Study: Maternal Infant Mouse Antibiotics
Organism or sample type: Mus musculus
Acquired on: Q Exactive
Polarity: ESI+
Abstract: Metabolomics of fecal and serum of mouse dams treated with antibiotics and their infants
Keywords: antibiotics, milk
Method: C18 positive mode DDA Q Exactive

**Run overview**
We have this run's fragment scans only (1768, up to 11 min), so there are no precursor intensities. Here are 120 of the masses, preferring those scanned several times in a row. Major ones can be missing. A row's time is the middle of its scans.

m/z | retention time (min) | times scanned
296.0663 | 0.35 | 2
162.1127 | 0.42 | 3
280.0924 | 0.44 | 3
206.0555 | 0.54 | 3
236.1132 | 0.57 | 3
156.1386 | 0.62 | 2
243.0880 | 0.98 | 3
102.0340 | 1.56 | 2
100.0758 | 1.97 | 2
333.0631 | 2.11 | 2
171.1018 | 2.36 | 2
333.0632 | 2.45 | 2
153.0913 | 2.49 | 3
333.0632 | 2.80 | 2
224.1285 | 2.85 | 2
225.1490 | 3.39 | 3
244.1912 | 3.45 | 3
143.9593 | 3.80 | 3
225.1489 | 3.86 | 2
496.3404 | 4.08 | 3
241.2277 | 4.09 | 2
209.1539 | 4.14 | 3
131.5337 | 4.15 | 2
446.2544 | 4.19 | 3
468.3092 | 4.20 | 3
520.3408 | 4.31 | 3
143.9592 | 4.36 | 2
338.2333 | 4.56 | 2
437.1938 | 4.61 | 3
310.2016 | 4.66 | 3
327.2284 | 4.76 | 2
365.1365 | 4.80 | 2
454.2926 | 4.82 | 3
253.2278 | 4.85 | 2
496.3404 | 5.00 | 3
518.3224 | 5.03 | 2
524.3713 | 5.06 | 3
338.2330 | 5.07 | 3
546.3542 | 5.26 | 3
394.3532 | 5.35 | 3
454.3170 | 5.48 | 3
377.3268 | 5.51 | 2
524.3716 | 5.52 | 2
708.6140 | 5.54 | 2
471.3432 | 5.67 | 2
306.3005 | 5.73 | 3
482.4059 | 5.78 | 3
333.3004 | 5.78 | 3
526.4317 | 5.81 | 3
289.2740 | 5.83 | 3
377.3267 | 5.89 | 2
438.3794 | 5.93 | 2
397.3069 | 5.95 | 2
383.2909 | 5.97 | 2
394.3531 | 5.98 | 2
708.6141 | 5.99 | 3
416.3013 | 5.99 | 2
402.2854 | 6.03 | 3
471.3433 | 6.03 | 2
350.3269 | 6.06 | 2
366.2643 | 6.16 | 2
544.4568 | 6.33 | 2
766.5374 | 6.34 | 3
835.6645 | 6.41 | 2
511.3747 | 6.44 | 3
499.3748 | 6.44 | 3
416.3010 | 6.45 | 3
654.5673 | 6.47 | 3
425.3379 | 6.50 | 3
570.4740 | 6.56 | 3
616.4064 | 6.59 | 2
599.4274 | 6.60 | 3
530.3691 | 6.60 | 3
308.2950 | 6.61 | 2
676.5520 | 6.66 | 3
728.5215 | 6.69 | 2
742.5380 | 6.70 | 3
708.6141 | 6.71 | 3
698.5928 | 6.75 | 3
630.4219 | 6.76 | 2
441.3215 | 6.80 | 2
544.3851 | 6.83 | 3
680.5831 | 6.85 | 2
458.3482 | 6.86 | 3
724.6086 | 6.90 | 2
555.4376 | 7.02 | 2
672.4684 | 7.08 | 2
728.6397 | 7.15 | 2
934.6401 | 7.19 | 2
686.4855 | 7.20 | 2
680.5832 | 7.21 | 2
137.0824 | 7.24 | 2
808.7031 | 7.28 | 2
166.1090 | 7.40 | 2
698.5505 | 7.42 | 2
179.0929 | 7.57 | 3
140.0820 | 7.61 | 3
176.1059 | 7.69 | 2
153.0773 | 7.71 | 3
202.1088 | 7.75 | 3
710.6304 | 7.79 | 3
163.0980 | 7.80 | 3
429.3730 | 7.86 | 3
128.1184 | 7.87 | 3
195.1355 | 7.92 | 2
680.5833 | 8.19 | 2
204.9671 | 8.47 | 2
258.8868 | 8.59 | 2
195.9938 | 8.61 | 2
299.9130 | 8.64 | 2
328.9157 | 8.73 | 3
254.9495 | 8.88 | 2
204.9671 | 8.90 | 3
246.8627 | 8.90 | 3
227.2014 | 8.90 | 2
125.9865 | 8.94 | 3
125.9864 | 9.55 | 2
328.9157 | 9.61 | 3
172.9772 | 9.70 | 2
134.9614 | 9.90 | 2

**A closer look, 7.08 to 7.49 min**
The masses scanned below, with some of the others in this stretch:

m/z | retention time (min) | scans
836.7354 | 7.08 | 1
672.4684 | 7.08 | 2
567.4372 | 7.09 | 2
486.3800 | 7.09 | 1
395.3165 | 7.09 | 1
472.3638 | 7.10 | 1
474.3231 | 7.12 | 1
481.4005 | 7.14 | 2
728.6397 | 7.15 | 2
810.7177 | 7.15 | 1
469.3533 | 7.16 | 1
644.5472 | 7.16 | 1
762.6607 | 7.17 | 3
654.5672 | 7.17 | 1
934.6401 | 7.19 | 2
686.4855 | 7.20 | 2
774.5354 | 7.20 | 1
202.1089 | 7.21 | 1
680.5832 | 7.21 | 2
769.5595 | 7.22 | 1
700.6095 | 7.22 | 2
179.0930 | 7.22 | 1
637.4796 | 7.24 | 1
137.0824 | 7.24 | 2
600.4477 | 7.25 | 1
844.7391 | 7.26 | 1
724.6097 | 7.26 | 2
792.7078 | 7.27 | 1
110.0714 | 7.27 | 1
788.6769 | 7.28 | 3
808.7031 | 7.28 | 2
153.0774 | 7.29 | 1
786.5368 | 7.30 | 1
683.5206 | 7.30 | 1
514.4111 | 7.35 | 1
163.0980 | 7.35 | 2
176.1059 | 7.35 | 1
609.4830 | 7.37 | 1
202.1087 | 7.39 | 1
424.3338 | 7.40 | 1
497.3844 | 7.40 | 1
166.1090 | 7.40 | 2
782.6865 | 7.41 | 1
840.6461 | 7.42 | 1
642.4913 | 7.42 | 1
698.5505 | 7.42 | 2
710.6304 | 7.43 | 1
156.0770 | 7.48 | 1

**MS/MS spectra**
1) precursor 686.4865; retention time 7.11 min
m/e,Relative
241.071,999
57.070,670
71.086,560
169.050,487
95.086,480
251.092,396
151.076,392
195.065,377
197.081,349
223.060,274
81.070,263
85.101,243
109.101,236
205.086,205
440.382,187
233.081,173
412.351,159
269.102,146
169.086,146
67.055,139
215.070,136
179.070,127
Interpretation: Best ion formula, uncertain: C37H68NO10+. A better scan would help confirm this. (p = 0.59).
Peak formulas, by exact mass: m/z 269.102 C13H17O6+; m/z 251.092 C13H15O5+; m/z 241.071 C11H13O6+; m/z 233.081 C13H13O4+; m/z 223.060 C11H11O5+; m/z 215.070 C13H11O3+; m/z 205.086 C12H13O3+; m/z 197.081 C10H13O4+; m/z 195.065 C10H11O4+; m/z 179.070 C10H11O3+; m/z 169.086 C9H13O3+; m/z 169.050 C8H9O4+; m/z 151.076 C9H11O2+; m/z 109.101 C8H13+; m/z 95.086 C7H11+; m/z 85.101 C6H13+; m/z 81.070 C6H9+; m/z 71.086 C5H11+; m/z 67.055 C5H7+; m/z 57.070 C4H9+

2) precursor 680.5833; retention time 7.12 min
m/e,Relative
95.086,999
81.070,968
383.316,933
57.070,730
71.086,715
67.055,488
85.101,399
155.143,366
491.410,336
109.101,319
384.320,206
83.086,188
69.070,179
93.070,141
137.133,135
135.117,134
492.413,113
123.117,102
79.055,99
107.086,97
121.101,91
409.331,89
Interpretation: Level 3: TG 38:2 | C41H74O6 | [M+NH4]+.
Peak formulas, by exact mass: m/z 491.410 C31H55O4+ (C10H23NO2 lost); m/z 409.331 C25H45O4+; m/z 383.316 C23H43O4+; m/z 155.143 C10H19O+; m/z 137.133 C10H17+; m/z 135.117 C10H15+; m/z 123.117 C9H15+; m/z 121.101 C9H13+; m/z 109.101 C8H13+; m/z 107.086 C8H11+; m/z 95.086 C7H11+; m/z 93.070 C7H9+; m/z 85.101 C6H13+; m/z 83.086 C6H11+; m/z 81.070 C6H9+; m/z 79.055 C6H7+; m/z 71.086 C5H11+; m/z 69.070 C5H9+; m/z 67.055 C5H7+; m/z 57.070 C4H9+

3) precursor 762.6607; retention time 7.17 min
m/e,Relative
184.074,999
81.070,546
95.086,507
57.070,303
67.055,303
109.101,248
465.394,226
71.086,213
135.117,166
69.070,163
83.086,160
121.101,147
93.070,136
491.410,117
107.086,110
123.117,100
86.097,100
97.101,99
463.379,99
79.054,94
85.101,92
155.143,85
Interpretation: triacylglycerol; TG 44:3; C47H84O6; [M+NH4]+.
Peak formulas, by exact mass: m/z 491.410 C31H55O4+; m/z 465.394 C29H53O4+; m/z 463.379 C29H51O4+; m/z 155.143 C10H19O+; m/z 135.117 C10H15+; m/z 123.117 C9H15+; m/z 121.101 C9H13+; m/z 109.101 C8H13+; m/z 107.086 C8H11+; m/z 97.101 C7H13+; m/z 95.086 C7H11+; m/z 93.070 C7H9+; m/z 85.101 C6H13+; m/z 83.086 C6H11+; m/z 81.070 C6H9+; m/z 79.054 C6H7+; m/z 71.086 C5H11+; m/z 69.070 C5H9+; m/z 67.055 C5H7+; m/z 57.070 C4H9+

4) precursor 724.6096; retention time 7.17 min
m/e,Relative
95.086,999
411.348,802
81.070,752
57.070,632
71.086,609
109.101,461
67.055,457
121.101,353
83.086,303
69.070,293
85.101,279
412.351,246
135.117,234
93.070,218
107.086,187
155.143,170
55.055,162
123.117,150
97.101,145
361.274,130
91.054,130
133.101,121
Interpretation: Best ion formula, uncertain: C43H82NO7+.
Peak formulas, by exact mass: m/z 411.348 C25H47O4+; m/z 361.274 C23H37O3+; m/z 155.143 C10H19O+; m/z 135.117 C10H15+; m/z 133.101 C10H13+; m/z 123.117 C9H15+; m/z 121.101 C9H13+; m/z 109.101 C8H13+; m/z 107.086 C8H11+; m/z 97.101 C7H13+; m/z 95.086 C7H11+; m/z 93.070 C7H9+; m/z 91.054 C7H7+; m/z 85.101 C6H13+; m/z 83.086 C6H11+; m/z 81.070 C6H9+; m/z 71.086 C5H11+; m/z 69.070 C5H9+; m/z 67.055 C5H7+; m/z 57.070 C4H9+; m/z 55.055 C4H7+

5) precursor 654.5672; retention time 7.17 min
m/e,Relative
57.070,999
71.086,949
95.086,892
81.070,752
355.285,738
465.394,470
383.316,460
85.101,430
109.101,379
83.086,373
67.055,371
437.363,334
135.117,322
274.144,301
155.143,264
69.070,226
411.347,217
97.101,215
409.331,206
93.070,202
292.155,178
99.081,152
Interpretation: Composition C39H76NO6+; not identified further. (p = 0.97).
Peak formulas, by exact mass: m/z 465.394 C29H53O4+ (C10H23NO2 lost); m/z 437.363 C27H49O4+; m/z 411.347 C25H47O4+; m/z 409.331 C25H45O4+; m/z 383.316 C23H43O4+; m/z 355.285 C21H39O4+; m/z 155.143 C10H19O+; m/z 135.117 C10H15+; m/z 109.101 C8H13+; m/z 99.081 C6H11O+; m/z 97.101 C7H13+; m/z 95.086 C7H11+; m/z 93.070 C7H9+; m/z 85.101 C6H13+; m/z 83.086 C6H11+; m/z 81.070 C6H9+; m/z 71.086 C5H11+; m/z 69.070 C5H9+; m/z 67.055 C5H7+; m/z 57.070 C4H9+

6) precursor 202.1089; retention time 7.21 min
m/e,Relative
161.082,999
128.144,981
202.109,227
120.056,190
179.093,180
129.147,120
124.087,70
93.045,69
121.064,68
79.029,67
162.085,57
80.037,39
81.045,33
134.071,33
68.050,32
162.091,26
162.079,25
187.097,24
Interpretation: Composition C10H12N5+; not identified further.

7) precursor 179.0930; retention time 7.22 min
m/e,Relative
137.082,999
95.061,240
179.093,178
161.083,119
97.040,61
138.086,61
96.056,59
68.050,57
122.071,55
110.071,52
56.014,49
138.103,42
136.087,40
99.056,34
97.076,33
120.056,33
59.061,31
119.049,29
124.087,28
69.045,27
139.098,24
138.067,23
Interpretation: Composition C8H11N4O+; not identified further. (p = 0.96).
Peak formulas, by exact mass: m/z 179.093 C8H11N4O+ (precursor); m/z 161.083 C8H9N4+ (H2O lost); m/z 137.082 C6H9N4+ (C2H2O lost); m/z 122.071 C6H8N3+ (C2H3NO lost); m/z 110.071 C5H8N3+ (C3H3NO lost); m/z 97.040 C4H5N2O+ (C4H6N2 lost); m/z 96.056 C4H6N3+ (C4H5NO lost); m/z 95.061 C5H7N2+ (C3H4N2O lost); m/z 68.050 C4H6N+ (C4H5N3O lost); m/z 56.014 C2H2NO+ (C6H9N3 lost)

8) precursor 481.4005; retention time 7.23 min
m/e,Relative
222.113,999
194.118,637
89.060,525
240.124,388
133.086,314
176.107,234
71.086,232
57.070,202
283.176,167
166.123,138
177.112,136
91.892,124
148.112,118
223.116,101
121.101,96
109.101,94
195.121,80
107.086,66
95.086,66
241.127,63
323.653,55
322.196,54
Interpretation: C28H53N2O4+; most likely C28H49NO4 as [M+NH4]+. No structure assigned. (p = 0.77).
Peak formulas, by exact mass: m/z 240.124 C12H18NO4+; m/z 222.113 C12H16NO3+; m/z 194.118 C11H16NO2+; m/z 176.107 C11H14NO+; m/z 166.123 C10H16NO+; m/z 148.112 C10H14N+; m/z 121.101 C9H13+; m/z 109.101 C8H13+; m/z 107.086 C8H11+; m/z 95.086 C7H11+; m/z 71.086 C5H11+; m/z 57.070 C4H9+

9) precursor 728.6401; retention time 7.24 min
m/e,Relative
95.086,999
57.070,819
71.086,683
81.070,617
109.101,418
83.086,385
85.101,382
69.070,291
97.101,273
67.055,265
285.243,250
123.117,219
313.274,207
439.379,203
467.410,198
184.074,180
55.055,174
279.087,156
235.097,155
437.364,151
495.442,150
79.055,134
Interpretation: Best ion formula, uncertain: C43H86NO7+. Another ion of the same compound would help confirm this. (p = 0.89).
Peak formulas, by exact mass: m/z 495.442 C31H59O4+; m/z 467.410 C29H55O4+; m/z 439.379 C27H51O4+; m/z 313.274 C19H37O3+; m/z 285.243 C17H33O3+; m/z 235.097 C13H15O4+; m/z 123.117 C9H15+; m/z 109.101 C8H13+; m/z 97.101 C7H13+; m/z 95.086 C7H11+; m/z 85.101 C6H13+; m/z 83.086 C6H11+; m/z 81.070 C6H9+; m/z 79.055 C6H7+; m/z 71.086 C5H11+; m/z 69.070 C5H9+; m/z 67.055 C5H7+; m/z 57.070 C4H9+; m/z 55.055 C4H7+

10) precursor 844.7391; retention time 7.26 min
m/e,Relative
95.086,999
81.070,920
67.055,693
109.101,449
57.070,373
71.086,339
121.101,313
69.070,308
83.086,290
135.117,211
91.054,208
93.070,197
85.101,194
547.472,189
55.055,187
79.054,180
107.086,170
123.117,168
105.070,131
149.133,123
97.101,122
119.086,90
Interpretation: C53H98NO6+; most likely C53H94O6 as [M+NH4]+. No structure assigned. (p = 0.89).
Peak formulas, by exact mass: m/z 547.472 C35H63O4+; m/z 149.133 C11H17+; m/z 135.117 C10H15+; m/z 123.117 C9H15+; m/z 121.101 C9H13+; m/z 119.086 C9H11+; m/z 109.101 C8H13+; m/z 107.086 C8H11+; m/z 105.070 C8H9+; m/z 97.101 C7H13+; m/z 95.086 C7H11+; m/z 93.070 C7H9+; m/z 91.054 C7H7+; m/z 85.101 C6H13+; m/z 83.086 C6H11+; m/z 81.070 C6H9+; m/z 79.054 C6H7+; m/z 71.086 C5H11+; m/z 69.070 C5H9+; m/z 67.055 C5H7+; m/z 57.070 C4H9+; m/z 55.055 C4H7+

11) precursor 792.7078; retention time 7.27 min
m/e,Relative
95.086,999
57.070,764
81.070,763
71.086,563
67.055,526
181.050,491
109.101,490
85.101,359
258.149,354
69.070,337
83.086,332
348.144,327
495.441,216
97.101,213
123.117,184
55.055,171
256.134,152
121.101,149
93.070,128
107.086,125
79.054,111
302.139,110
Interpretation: Composition C49H94NO6+; not identified further. (p = 0.99).
Peak formulas, by exact mass: m/z 495.441 C31H59O4+; m/z 258.149 C16H20NO2+; m/z 256.134 C16H18NO2+; m/z 181.050 C9H9O4+; m/z 123.117 C9H15+; m/z 121.101 C9H13+; m/z 109.101 C8H13+; m/z 107.086 C8H11+; m/z 97.101 C7H13+; m/z 95.086 C7H11+; m/z 93.070 C7H9+; m/z 85.101 C6H13+; m/z 83.086 C6H11+; m/z 81.070 C6H9+; m/z 79.054 C6H7+; m/z 71.086 C5H11+; m/z 69.070 C5H9+; m/z 67.055 C5H7+; m/z 57.070 C4H9+; m/z 55.055 C4H7+

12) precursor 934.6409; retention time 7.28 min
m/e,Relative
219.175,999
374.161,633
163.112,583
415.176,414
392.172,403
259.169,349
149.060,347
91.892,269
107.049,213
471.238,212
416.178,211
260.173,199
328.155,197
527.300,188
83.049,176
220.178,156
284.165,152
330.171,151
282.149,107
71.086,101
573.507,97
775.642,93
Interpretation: Best ion formula, uncertain: C56H88NO10+. A better scan would help confirm this. (p = 0.89).
Peak formulas, by exact mass: m/z 527.300 C31H43O7+; m/z 471.238 C27H35O7+; m/z 416.178 C30H24O2+•; m/z 415.176 C23H27O7+; m/z 392.172 C20H26NO7+; m/z 374.161 C20H24NO6+; m/z 330.171 C19H24NO4+; m/z 328.155 C19H22NO4+; m/z 284.165 C18H22NO2+; m/z 282.149 C18H20NO2+; m/z 259.169 C17H23O2+; m/z 219.175 C15H23O+; m/z 163.112 C11H15O+; m/z 149.060 C9H9O2+; m/z 107.049 C7H7O+; m/z 83.049 C5H7O+; m/z 71.086 C5H11+

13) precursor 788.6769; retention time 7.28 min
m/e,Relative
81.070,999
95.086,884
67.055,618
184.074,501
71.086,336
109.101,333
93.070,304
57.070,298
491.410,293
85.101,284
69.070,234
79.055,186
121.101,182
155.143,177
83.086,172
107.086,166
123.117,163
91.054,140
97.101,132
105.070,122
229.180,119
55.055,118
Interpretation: Low-mass fragments fit 155.143 C10H19O+, 123.117 C9H15+, 121.101 C9H13+, 109.101 C8H13+, 107.086 C8H11+, 105.070 C8H9+, 97.101 C7H13+, 95.086 C7H11+, 93.070 C7H9+, 91.054 C7H7+, 85.101 C6H13+, 83.086 C6H11+, 81.070 C6H9+, 79.055 C6H7+, 71.086 C5H11+, 69.070 C5H9+, 67.055 C5H7+, 57.070 C4H9+. No formula scored well. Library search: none.

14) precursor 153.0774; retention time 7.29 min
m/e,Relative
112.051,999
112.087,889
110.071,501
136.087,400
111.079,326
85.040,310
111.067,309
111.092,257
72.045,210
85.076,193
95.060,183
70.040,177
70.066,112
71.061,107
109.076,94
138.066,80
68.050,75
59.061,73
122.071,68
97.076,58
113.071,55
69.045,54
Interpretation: Best ion formula, uncertain: C6H9N4O+. (p = 0.85).
Peak formulas, by exact mass: m/z 113.071 C5H9N2O+ (CN2 lost); m/z 112.051 C4H6N3O+ (C2H3N lost); m/z 111.067 C4H7N4+ (C2H2O lost); m/z 110.071 C5H8N3+ (HNCO lost); m/z 97.076 C5H9N2+ (CN2O lost); m/z 95.060 C5H7N2+ (CH2N2O lost); m/z 85.076 C4H9N2+ (C2N2O lost); m/z 85.040 C3H5N2O+ (C3H4N2 lost); m/z 72.045 C3H6NO+ (C3H3N3 lost); m/z 71.061 C3H7N2+ (C3H2N2O lost); m/z 70.066 C4H8N+ (C2HN3O lost); m/z 69.045 C3H5N2+ (C3H4N2O lost); m/z 68.050 C4H6N+ (C2H3N3O lost); m/z 59.061 C2H7N2+ (C4H2N2O lost)

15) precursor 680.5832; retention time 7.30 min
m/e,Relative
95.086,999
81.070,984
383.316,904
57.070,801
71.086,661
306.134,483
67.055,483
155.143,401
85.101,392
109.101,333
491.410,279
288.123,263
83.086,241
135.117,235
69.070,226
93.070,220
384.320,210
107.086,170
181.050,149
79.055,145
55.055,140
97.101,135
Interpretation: Composition C41H78NO6+; not identified further. (p = 0.97). Likely class: Glycerolipids.
Peak formulas, by exact mass: m/z 491.410 C31H55O4+ (C10H23NO2 lost); m/z 383.316 C23H43O4+; m/z 181.050 C9H9O4+; m/z 155.143 C10H19O+; m/z 135.117 C10H15+; m/z 109.101 C8H13+; m/z 107.086 C8H11+; m/z 97.101 C7H13+; m/z 95.086 C7H11+; m/z 93.070 C7H9+; m/z 85.101 C6H13+; m/z 83.086 C6H11+; m/z 81.070 C6H9+; m/z 79.055 C6H7+; m/z 71.086 C5H11+; m/z 69.070 C5H9+; m/z 67.055 C5H7+; m/z 57.070 C4H9+; m/z 55.055 C4H7+

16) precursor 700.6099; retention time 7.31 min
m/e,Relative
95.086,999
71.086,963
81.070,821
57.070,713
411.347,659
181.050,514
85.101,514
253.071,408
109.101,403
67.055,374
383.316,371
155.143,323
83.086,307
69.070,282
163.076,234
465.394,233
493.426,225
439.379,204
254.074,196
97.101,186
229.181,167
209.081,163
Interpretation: Best ion formula, uncertain: C41H82NO7+.
Peak formulas, by exact mass: m/z 439.379 C27H51O4+; m/z 411.347 C25H47O4+; m/z 383.316 C23H43O4+; m/z 229.181 C13H25O3+; m/z 209.081 C11H13O4+; m/z 181.050 C9H9O4+; m/z 163.076 C10H11O2+; m/z 155.143 C10H19O+; m/z 109.101 C8H13+; m/z 97.101 C7H13+; m/z 95.086 C7H11+; m/z 85.101 C6H13+; m/z 83.086 C6H11+; m/z 81.070 C6H9+; m/z 71.086 C5H11+; m/z 69.070 C5H9+; m/z 67.055 C5H7+; m/z 57.070 C4H9+

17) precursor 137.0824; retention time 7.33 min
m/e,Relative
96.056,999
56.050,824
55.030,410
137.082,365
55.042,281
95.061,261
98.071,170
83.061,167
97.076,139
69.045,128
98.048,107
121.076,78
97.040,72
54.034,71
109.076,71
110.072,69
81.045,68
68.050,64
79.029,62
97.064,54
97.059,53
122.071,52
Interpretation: Composition C6H9N4+; not identified further. (p = 0.99).
Peak formulas, by exact mass: m/z 137.082 C6H9N4+ (precursor); m/z 110.072 C5H8N3+ (HCN lost); m/z 98.071 C4H8N3+ (C2HN lost); m/z 97.076 C5H9N2+ (CN2 lost); m/z 96.056 C4H6N3+ (C2H3N lost); m/z 95.061 C5H7N2+ (CH2N2 lost); m/z 83.061 C4H7N2+ (C2H2N2 lost); m/z 81.045 C4H5N2+ (C2H4N2 lost); m/z 79.029 C4H3N2+ (C2H6N2 lost); m/z 69.045 C3H5N2+ (C3H4N2 lost); m/z 68.050 C4H6N+ (C2H3N3 lost); m/z 56.050 C3H6N+ (C3H3N3 lost); m/z 55.030 C2H3N2+ (C4H6N2 lost); m/z 54.034 C3H4N+ (C3H5N3 lost)

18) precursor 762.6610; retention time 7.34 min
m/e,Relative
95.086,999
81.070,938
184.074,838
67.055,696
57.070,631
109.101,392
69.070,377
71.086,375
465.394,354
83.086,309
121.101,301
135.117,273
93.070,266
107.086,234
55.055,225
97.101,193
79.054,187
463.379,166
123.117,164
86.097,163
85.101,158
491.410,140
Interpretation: Precursor ion composition C47H88NO6+; no structure assigned.
Peak formulas, by exact mass: m/z 491.410 C31H55O4+; m/z 465.394 C29H53O4+; m/z 463.379 C29H51O4+; m/z 135.117 C10H15+; m/z 123.117 C9H15+; m/z 121.101 C9H13+; m/z 109.101 C8H13+; m/z 107.086 C8H11+; m/z 97.101 C7H13+; m/z 95.086 C7H11+; m/z 93.070 C7H9+; m/z 86.097 C5H12N+; m/z 85.101 C6H13+; m/z 83.086 C6H11+; m/z 81.070 C6H9+; m/z 79.054 C6H7+; m/z 71.086 C5H11+; m/z 69.070 C5H9+; m/z 67.055 C5H7+; m/z 57.070 C4H9+; m/z 55.055 C4H7+

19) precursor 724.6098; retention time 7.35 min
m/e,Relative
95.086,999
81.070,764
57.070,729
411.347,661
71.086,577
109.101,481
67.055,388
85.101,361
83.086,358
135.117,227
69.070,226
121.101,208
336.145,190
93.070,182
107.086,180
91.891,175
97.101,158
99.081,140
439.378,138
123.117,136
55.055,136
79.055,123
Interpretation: Best ion formula, uncertain: C43H82NO7+.
Peak formulas, by exact mass: m/z 439.378 C27H51O4+; m/z 411.347 C25H47O4+; m/z 135.117 C10H15+; m/z 123.117 C9H15+; m/z 121.101 C9H13+; m/z 109.101 C8H13+; m/z 107.086 C8H11+; m/z 99.081 C6H11O+; m/z 97.101 C7H13+; m/z 95.086 C7H11+; m/z 93.070 C7H9+; m/z 85.101 C6H13+; m/z 83.086 C6H11+; m/z 81.070 C6H9+; m/z 79.055 C6H7+; m/z 71.086 C5H11+; m/z 69.070 C5H9+; m/z 67.055 C5H7+; m/z 57.070 C4H9+; m/z 55.055 C4H7+

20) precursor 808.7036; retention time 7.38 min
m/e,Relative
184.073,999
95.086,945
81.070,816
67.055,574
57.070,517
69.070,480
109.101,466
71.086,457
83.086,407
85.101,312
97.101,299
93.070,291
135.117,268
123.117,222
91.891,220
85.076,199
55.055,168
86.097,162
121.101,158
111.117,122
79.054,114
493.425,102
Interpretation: Low-mass fragments fit 135.117 C10H15+, 123.117 C9H15+, 121.101 C9H13+, 111.117 C8H15+, 109.101 C8H13+, 97.101 C7H13+, 95.086 C7H11+, 93.070 C7H9+, 86.097 C5H12N+, 85.101 C6H13+, 85.076 C4H9N2+, 83.086 C6H11+, 81.070 C6H9+, 79.054 C6H7+, 71.086 C5H11+, 69.070 C5H9+, 67.055 C5H7+, 57.070 C4H9+. No formula scored well. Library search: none.

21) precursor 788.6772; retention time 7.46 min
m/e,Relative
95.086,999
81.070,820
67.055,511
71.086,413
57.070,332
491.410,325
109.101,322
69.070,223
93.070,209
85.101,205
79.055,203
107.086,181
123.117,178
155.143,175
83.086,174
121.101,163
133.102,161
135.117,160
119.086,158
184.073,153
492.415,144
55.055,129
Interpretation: Lipid: TG 46:4 (C49H86O6, [M+NH4]+).
Peak formulas, by exact mass: m/z 491.410 C31H55O4+; m/z 155.143 C10H19O+; m/z 135.117 C10H15+; m/z 133.102 C10H13+; m/z 123.117 C9H15+; m/z 121.101 C9H13+; m/z 119.086 C9H11+; m/z 109.101 C8H13+; m/z 107.086 C8H11+; m/z 95.086 C7H11+; m/z 93.070 C7H9+; m/z 85.101 C6H13+; m/z 83.086 C6H11+; m/z 81.070 C6H9+; m/z 79.055 C6H7+; m/z 71.086 C5H11+; m/z 69.070 C5H9+; m/z 67.055 C5H7+; m/z 57.070 C4H9+; m/z 55.055 C4H7+

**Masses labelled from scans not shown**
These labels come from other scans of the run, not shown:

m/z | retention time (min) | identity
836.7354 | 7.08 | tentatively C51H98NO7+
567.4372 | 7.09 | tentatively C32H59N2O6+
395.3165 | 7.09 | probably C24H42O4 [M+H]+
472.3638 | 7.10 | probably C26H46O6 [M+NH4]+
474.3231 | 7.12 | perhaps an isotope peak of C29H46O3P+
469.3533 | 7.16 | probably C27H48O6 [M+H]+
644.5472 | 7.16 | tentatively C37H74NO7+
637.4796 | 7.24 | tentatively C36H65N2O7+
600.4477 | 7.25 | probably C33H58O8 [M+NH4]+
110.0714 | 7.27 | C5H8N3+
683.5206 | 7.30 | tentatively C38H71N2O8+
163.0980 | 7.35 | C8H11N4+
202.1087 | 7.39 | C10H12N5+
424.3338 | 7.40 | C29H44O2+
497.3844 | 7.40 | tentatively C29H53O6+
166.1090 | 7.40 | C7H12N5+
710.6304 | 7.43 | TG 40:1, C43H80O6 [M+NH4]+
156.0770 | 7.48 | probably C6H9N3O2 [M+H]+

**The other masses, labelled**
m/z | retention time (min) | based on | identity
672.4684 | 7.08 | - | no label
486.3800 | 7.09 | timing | probably [M+NH4]+ of the molecule that gives 469.3533 (C27H48O6)
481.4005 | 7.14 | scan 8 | probably C28H49NO4 [M+NH4]+
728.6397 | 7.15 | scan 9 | tentatively C43H86NO7+
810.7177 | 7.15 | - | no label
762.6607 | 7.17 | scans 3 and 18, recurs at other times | TG 44:3, C47H84O6 [M+NH4]+ (perhaps background, or a peak's tail)
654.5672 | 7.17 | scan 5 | C39H76NO6+
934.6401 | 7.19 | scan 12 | tentatively C56H88NO10+
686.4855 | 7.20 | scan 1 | tentatively C37H68NO10+
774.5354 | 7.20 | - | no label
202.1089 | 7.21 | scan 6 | probably C10H12N5+
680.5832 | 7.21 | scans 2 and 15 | TG 38:2, C41H74O6 [M+NH4]+
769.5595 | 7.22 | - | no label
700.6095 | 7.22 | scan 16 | tentatively C41H82NO7+
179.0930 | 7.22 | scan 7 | C8H11N4O+
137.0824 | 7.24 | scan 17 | C6H9N4+
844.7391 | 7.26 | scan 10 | probably C53H94O6 [M+NH4]+
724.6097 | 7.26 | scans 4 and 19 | tentatively C43H82NO7+
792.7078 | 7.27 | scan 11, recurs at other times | C49H94NO6+ (perhaps background, or a peak's tail)
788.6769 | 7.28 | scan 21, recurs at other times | TG 46:4, C49H86O6 [M+NH4]+ (perhaps background, or a peak's tail)
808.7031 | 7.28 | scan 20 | no label
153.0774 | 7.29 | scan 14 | tentatively C6H9N4O+
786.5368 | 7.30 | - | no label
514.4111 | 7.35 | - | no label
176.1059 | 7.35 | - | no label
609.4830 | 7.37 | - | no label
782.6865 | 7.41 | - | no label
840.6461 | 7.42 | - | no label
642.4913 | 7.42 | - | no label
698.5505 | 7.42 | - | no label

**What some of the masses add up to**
- At 7.16 min, 2 masses probably come from one molecule, C27H48O6: 469.3533 [M+H]+ and 486.3800 [M+NH4]+.